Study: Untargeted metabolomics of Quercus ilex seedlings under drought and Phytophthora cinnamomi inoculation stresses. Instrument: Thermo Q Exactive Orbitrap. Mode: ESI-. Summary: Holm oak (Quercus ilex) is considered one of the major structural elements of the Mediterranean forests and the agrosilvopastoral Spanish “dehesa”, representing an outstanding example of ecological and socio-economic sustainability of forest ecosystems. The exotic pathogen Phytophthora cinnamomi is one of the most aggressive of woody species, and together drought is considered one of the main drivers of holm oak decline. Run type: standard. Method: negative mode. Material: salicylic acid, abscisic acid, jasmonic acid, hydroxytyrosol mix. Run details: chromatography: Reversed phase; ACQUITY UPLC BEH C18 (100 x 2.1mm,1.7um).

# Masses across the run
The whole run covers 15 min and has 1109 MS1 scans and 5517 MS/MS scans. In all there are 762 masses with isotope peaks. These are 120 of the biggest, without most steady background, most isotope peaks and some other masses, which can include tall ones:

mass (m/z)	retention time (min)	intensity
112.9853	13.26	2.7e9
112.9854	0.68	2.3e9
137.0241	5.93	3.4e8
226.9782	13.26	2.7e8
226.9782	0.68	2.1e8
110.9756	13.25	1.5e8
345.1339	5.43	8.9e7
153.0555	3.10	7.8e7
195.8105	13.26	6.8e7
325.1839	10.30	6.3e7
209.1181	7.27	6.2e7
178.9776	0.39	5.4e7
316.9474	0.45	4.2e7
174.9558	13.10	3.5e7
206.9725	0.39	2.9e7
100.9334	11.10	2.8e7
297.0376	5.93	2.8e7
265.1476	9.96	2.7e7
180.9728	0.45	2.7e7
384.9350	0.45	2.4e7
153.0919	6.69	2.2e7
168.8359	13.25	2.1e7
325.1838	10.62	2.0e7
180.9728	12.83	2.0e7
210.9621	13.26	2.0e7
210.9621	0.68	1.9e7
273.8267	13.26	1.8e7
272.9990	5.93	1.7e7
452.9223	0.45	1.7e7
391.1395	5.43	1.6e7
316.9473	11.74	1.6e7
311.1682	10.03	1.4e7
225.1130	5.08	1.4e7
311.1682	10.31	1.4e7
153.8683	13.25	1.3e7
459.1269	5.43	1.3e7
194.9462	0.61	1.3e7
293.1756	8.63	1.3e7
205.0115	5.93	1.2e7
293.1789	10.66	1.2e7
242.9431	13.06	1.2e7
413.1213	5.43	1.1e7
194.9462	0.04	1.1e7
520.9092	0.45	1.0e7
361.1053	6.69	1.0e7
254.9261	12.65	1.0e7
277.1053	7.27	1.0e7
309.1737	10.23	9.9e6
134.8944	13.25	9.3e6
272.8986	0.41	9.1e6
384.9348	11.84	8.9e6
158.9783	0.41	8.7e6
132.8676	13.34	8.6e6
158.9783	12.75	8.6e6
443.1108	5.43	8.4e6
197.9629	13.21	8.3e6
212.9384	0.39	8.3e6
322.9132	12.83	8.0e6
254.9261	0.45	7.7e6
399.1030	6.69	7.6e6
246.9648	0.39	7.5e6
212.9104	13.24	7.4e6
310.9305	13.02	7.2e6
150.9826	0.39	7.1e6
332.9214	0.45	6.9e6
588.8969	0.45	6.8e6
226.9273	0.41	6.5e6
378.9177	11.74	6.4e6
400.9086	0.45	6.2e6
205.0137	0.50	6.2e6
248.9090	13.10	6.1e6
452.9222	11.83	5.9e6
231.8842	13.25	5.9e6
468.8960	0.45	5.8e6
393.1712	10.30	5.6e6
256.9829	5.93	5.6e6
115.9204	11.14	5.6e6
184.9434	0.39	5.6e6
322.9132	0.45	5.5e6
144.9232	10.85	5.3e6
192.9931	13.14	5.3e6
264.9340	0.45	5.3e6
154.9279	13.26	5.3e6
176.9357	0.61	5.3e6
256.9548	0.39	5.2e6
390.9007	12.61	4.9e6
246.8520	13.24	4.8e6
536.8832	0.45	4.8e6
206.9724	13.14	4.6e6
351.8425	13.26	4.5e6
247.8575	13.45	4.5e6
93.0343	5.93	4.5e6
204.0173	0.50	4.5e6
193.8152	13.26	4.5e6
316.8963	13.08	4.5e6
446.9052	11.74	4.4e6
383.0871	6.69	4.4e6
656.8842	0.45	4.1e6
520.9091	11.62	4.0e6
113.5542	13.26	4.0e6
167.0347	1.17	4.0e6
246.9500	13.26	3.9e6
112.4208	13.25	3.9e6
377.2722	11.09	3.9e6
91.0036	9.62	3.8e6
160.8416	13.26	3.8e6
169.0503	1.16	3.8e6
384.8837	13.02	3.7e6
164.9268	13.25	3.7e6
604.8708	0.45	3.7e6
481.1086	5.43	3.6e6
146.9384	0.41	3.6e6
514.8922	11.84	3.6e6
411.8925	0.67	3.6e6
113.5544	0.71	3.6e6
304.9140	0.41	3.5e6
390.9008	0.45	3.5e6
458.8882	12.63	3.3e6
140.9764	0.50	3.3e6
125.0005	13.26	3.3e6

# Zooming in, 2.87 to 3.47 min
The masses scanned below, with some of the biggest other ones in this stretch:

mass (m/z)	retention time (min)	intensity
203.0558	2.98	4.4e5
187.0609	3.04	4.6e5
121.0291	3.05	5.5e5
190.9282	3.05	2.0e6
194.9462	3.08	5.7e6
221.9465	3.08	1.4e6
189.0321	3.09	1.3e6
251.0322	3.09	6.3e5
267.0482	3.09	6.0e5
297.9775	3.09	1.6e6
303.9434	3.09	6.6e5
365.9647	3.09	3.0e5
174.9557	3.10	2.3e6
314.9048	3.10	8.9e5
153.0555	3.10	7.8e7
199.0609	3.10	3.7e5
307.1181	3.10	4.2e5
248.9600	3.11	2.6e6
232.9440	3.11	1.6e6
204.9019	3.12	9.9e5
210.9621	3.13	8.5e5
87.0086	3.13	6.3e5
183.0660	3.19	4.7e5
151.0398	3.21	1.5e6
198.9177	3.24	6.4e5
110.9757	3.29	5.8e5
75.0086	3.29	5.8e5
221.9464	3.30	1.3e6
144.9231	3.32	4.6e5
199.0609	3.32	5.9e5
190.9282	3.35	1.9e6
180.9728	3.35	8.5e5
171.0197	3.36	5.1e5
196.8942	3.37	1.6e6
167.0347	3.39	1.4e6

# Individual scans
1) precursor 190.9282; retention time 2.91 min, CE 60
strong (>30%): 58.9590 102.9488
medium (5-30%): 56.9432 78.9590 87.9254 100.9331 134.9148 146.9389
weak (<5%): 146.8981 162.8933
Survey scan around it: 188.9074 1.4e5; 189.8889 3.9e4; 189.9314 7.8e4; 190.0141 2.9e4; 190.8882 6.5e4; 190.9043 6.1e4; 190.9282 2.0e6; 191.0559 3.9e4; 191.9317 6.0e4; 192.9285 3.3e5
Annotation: Likely inorganic or metal-containing ion. (p = 0.80)

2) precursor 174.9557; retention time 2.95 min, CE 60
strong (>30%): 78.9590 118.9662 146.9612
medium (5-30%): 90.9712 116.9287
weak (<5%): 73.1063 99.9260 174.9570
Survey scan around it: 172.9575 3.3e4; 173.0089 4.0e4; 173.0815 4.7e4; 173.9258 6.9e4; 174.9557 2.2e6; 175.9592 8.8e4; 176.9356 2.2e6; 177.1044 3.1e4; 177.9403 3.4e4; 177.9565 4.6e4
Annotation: Likely inorganic or metal-containing ion. (p = 0.80)

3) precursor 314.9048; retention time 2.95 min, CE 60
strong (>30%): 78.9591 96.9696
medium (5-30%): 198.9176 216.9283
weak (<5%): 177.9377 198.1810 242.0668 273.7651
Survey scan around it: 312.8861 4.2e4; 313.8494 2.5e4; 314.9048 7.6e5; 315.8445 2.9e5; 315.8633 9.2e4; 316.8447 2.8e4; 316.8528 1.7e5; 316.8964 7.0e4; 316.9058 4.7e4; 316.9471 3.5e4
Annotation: Likely inorganic or metal-containing ion. (p = 0.80)

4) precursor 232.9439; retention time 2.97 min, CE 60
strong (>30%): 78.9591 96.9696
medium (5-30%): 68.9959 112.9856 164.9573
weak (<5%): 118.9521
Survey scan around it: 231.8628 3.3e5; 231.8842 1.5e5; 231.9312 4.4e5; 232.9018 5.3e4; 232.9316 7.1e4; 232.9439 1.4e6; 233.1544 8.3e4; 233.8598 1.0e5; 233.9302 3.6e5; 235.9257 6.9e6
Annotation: Likely inorganic or metal-containing ion. (p = 0.80)

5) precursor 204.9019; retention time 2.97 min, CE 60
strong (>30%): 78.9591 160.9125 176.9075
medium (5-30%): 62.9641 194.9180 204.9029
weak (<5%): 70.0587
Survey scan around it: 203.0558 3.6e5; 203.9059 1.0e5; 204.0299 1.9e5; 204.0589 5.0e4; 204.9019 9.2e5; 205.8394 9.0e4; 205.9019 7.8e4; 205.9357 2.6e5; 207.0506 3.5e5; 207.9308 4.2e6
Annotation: Likely inorganic or metal-containing ion. (p = 0.80)

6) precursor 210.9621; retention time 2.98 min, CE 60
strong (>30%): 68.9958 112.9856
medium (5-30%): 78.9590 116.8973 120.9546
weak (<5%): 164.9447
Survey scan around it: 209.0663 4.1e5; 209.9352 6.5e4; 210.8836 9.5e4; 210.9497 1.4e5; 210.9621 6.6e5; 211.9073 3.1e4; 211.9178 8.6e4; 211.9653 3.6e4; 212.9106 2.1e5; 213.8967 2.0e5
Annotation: Tentative composition C2H5NaO8P-. This ion alone may not settle the call. (p = 0.85).
Fragment ions: 112.9856 C2H2NaO4- (loss of H3PO4) | 78.9590 O3P- | 68.9958 CH2NaO2-

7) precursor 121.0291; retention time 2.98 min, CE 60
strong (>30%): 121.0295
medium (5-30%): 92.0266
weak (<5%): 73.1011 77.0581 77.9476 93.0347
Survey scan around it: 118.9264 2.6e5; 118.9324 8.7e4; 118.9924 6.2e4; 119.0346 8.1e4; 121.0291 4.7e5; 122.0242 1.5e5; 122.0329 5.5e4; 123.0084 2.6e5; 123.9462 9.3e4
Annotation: [M-H]- of C7H6O2; a weak lead is 4-hydroxybenzaldehyde, O=Cc1ccc(O)cc1 or something close to it. (p = 0.52).
Possible structures for C7H6O2 [M-H]- (probability): 4-hydroxybenzaldehyde, O=Cc1ccc(O)cc1 (0.48) | 3-Hydroxybenzaldehyde, O=Cc1cccc(O)c1 (0.17) | 2-Hydroxybenzaldehyde, O=Cc1ccccc1O (0.07) | not listed (0.28)
Fragment ions: 121.0295 C7H5O2- (precursor) | 93.0347 C6H5O- (loss of CO) | 92.0266 C6H4O-•

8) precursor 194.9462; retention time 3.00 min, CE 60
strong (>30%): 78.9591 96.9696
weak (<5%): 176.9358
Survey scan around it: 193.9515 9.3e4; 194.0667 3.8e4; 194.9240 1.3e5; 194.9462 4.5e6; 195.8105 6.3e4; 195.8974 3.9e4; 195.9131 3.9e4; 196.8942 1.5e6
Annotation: Likely inorganic or metal-containing ion. (p = 0.80)

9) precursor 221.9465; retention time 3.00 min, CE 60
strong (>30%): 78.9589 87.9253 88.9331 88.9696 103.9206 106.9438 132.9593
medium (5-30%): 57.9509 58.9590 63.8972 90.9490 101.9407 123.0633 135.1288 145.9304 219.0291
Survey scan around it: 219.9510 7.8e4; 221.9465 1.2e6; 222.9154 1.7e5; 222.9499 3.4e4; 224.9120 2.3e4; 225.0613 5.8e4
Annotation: Likely inorganic or metal-containing ion. (p = 0.80)

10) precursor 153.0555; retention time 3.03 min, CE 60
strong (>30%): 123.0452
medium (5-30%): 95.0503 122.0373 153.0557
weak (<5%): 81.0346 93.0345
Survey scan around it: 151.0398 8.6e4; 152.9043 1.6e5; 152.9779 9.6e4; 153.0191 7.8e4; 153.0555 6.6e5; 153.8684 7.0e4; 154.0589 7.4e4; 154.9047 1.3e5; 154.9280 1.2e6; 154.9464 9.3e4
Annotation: Composition C8H9O3-; not identified further. (p = 1.00). Likely class: Phenols.
Fragment ions: 153.0557 C8H9O3- (precursor) | 123.0452 C7H7O2- (loss of CH2O) | 122.0373 C7H6O2-• | 95.0503 C6H7O- (loss of C2H2O2)

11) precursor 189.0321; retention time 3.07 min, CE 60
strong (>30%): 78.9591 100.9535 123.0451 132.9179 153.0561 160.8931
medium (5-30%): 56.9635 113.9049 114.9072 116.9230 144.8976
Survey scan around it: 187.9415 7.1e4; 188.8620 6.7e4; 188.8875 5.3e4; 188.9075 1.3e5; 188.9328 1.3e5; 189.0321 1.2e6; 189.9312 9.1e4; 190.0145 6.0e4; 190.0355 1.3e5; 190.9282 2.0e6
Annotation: Appears at about the same time as scan 10, and together they fit one molecule, C8H10O3, as [M-H]- there and [M+Cl]- here. [M+Cl]- of C8H10O3; best candidate, uncertain: Hydroxytyrosol, OCCc1ccc(O)c(O)c1. (p = 0.61). Likely class: Phenols.
Possible structures for C8H10O3 [M+Cl]- (probability): Hydroxytyrosol, OCCc1ccc(O)c(O)c1 (0.61) | not listed (0.39)
Fragment ions: 153.0561 C8H9O3- (loss of HCl) | 123.0451 C7H7O2- (loss of CH3ClO) | 78.9591 CClO2-

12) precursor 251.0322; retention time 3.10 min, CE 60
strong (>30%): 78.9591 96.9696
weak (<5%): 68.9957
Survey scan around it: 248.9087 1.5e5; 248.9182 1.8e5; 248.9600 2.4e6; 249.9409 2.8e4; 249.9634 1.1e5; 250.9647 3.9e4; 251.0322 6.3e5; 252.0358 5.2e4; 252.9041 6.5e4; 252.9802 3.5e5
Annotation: Tentative composition C8H12O7P-. (p = 0.53).
Possible structures for C8H13O7P [M-H]- (probability): CC1C(O)CC(C(=O)O)=CC1OP(=O)(O)O (0.08) | CC1CC(C(=O)O)=CC(OP(=O)(O)O)C1O (0.03) | phosphono 2-ethoxy-2-methyl-3-oxopent-4-enoate, C=CC(=O)C(C)(OCC)C(=O)OP(=O)(O)O (0.03) | not listed (0.86)
Fragment ions: 96.9696 H2O4P- | 78.9591 O3P-

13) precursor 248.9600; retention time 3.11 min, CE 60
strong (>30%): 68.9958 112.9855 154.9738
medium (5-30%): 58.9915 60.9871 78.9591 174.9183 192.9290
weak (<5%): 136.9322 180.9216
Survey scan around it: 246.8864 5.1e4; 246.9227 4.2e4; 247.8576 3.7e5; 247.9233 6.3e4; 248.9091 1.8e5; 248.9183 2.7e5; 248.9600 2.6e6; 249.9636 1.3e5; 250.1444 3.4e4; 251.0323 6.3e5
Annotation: Composition C4F6NaO4-; not identified further. This ion alone may not settle the call. (p = 0.96).
Fragment ions: 154.9738 C2F4NaO2- (loss of C2F2O2) | 112.9855 C2F3O2- | 68.9958 CF3-

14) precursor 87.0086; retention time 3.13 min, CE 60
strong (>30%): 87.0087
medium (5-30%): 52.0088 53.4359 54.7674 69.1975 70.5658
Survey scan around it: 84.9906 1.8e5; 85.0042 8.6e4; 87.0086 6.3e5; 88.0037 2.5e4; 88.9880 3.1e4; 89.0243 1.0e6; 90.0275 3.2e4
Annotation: Tentative composition C3H3O3-. May be an in-source fragment.

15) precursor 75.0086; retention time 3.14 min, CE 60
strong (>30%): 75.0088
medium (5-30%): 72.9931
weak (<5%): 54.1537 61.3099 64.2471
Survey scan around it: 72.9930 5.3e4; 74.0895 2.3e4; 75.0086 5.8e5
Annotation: Composition C2H3O3-; not identified further. This scan alone may not settle the call.

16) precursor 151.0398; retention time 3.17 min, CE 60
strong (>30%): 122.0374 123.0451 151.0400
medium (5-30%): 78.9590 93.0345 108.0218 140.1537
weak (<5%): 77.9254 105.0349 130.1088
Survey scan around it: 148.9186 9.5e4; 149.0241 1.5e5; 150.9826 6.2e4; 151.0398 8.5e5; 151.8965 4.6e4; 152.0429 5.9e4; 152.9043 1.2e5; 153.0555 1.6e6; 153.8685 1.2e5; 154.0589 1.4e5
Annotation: Ion C8H7O3-, likely [M-H]- of C8H8O3; structure open. (p = 0.99).
Possible structures for C8H8O3 [M-H]- (probability): 3,4-Dihydroxyphenylacetaldehyde, O=CCc1ccc(O)c(O)c1 (0.51) | 2,5-dihydroxy-4-methylbenzaldehyde, Cc1cc(O)c(C=O)cc1O (0.03) | not listed (0.46)
Fragment ions: 151.0400 C8H7O3- (precursor) | 123.0451 C7H7O2- (loss of CO) | 122.0374 C7H6O2-• | 105.0349 C7H5O- (loss of CH2O2) | 93.0345 C6H5O- (loss of C2H2O2)

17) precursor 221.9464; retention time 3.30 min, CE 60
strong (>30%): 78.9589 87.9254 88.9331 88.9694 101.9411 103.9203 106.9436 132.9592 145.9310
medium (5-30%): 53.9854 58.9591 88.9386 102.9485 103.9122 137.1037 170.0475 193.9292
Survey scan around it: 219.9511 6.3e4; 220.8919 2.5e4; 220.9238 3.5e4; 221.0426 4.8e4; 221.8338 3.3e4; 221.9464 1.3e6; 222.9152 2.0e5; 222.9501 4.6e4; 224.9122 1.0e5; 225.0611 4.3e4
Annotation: Likely inorganic or metal-containing ion. (p = 0.80)

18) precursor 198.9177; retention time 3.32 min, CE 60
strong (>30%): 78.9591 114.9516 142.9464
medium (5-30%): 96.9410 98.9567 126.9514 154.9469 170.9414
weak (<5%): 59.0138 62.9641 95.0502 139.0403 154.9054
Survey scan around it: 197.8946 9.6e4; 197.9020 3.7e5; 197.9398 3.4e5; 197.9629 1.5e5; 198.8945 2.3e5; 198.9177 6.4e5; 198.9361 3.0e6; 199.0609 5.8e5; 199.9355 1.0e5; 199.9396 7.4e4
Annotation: Likely inorganic or metal-containing ion. (p = 0.80) The spectrum may be mixed.

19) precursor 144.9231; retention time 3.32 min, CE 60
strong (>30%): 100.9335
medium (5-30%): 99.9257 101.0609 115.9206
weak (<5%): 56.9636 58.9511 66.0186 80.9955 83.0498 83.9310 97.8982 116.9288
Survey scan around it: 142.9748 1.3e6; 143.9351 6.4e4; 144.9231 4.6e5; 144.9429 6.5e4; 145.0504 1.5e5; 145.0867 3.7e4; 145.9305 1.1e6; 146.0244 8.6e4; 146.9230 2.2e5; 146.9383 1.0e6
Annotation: Likely inorganic or metal-containing ion. (p = 0.80)

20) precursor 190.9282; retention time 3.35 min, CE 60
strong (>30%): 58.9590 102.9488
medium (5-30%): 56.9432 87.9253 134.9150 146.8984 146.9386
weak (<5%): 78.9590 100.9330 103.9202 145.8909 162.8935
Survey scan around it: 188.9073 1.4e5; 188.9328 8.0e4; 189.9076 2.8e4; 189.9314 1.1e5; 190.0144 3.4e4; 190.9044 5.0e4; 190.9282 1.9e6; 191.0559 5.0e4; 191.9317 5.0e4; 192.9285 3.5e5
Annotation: Likely inorganic or metal-containing ion. (p = 0.80)

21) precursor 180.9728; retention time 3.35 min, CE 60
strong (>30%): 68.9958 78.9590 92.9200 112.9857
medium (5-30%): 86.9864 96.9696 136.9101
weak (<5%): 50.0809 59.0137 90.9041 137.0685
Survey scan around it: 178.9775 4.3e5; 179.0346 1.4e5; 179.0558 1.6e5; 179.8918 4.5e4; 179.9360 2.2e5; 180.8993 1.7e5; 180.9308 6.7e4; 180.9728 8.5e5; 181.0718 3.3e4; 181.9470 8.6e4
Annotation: Likely inorganic or metal-containing ion. (p = 0.80)

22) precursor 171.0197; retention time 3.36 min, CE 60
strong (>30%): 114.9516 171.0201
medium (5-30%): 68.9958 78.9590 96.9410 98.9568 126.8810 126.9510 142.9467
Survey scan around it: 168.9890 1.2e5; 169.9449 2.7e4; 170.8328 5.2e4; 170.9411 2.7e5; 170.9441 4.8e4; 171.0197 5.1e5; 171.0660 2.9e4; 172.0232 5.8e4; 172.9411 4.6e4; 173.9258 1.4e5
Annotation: Composition C9H3N2O2-; not identified further. May be an in-source fragment. Some main peaks are unassigned, so the spectrum may be mixed.

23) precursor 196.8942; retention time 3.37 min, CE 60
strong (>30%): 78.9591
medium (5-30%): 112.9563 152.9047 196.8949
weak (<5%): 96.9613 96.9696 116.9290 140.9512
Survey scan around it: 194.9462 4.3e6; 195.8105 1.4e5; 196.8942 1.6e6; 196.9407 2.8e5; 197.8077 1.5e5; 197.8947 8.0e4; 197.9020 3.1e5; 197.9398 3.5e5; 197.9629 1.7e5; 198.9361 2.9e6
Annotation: Likely inorganic or metal-containing ion. (p = 0.80)

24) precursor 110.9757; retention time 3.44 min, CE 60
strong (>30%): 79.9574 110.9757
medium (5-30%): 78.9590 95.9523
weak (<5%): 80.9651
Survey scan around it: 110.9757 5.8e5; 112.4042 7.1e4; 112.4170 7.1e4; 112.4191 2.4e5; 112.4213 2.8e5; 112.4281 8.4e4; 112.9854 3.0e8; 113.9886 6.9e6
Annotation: Likely magnesium adduct ion: MgC3H3OS-. (p = 0.68)

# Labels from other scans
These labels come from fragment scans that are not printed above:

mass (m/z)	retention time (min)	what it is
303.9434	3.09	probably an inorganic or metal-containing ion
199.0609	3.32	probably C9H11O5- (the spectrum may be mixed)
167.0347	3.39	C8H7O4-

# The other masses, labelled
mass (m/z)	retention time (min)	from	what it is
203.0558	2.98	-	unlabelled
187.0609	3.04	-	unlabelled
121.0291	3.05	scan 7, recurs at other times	tentatively 4-hydroxybenzaldehyde or an isomer, C7H6O2 [M-H]- (perhaps background, or a peak's tail)
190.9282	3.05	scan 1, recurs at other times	probably an inorganic or metal-containing ion (perhaps background, or a peak's tail)
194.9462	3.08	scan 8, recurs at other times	probably an inorganic or metal-containing ion (perhaps background, or a peak's tail)
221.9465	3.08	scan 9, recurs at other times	probably an inorganic or metal-containing ion (perhaps background, or a peak's tail)
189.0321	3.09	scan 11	tentatively Hydroxytyrosol, C8H10O3 [M+Cl]-
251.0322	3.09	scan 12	tentatively C8H12O7P-
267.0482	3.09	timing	probably [M+CF3COO]- of the molecule that gives 189.0321 (tentatively Hydroxytyrosol)
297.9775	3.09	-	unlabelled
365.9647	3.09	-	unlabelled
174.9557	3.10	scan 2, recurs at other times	probably an inorganic or metal-containing ion (perhaps background, or a peak's tail)
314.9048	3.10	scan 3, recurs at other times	probably an inorganic or metal-containing ion (perhaps background, or a peak's tail)
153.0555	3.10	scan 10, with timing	probably [M-H]- of the molecule that gives 189.0321 (tentatively Hydroxytyrosol)
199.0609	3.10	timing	probably [M+HCOO]- of the molecule that gives 189.0321 (tentatively Hydroxytyrosol)
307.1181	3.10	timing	probably [2M-H]- of the molecule that gives 189.0321 (tentatively Hydroxytyrosol)
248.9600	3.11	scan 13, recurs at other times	probably C4F6NaO4- (perhaps background, or a peak's tail)
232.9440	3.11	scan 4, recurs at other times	probably an inorganic or metal-containing ion (perhaps background, or a peak's tail)
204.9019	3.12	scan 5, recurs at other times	probably an inorganic or metal-containing ion (perhaps background, or a peak's tail)
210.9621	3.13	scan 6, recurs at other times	tentatively C2H5NaO8P- (perhaps background, or a peak's tail)
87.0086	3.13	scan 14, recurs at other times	tentatively C3H3O3- (perhaps background, or a peak's tail)
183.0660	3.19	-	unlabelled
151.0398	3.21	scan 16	probably C8H8O3 [M-H]-
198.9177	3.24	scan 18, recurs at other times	probably an inorganic or metal-containing ion (perhaps background, or a peak's tail)
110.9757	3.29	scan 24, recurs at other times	probably a magnesium adduct ion (perhaps background, or a peak's tail)
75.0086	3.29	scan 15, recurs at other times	probably C2H3O3- (perhaps background, or a peak's tail)
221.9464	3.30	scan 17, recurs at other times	probably an inorganic or metal-containing ion (perhaps background, or a peak's tail)
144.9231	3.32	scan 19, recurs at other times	probably an inorganic or metal-containing ion (perhaps background, or a peak's tail)
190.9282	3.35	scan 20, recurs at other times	probably an inorganic or metal-containing ion (perhaps background, or a peak's tail)
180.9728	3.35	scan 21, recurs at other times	probably an inorganic or metal-containing ion (perhaps background, or a peak's tail)
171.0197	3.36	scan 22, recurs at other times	probably C9H3N2O2- (the spectrum may be mixed) (perhaps background, or a peak's tail)
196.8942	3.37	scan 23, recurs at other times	probably an inorganic or metal-containing ion (perhaps background, or a peak's tail)

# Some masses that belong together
- At 3.09 min, 5 masses probably come from one molecule, tentatively Hydroxytyrosol (C8H10O3): 189.0321 [M+Cl]-, 153.0555 [M-H]-, 199.0609 [M+HCOO]-, 267.0482 [M+CF3COO]- and 307.1181 [2M-H]-.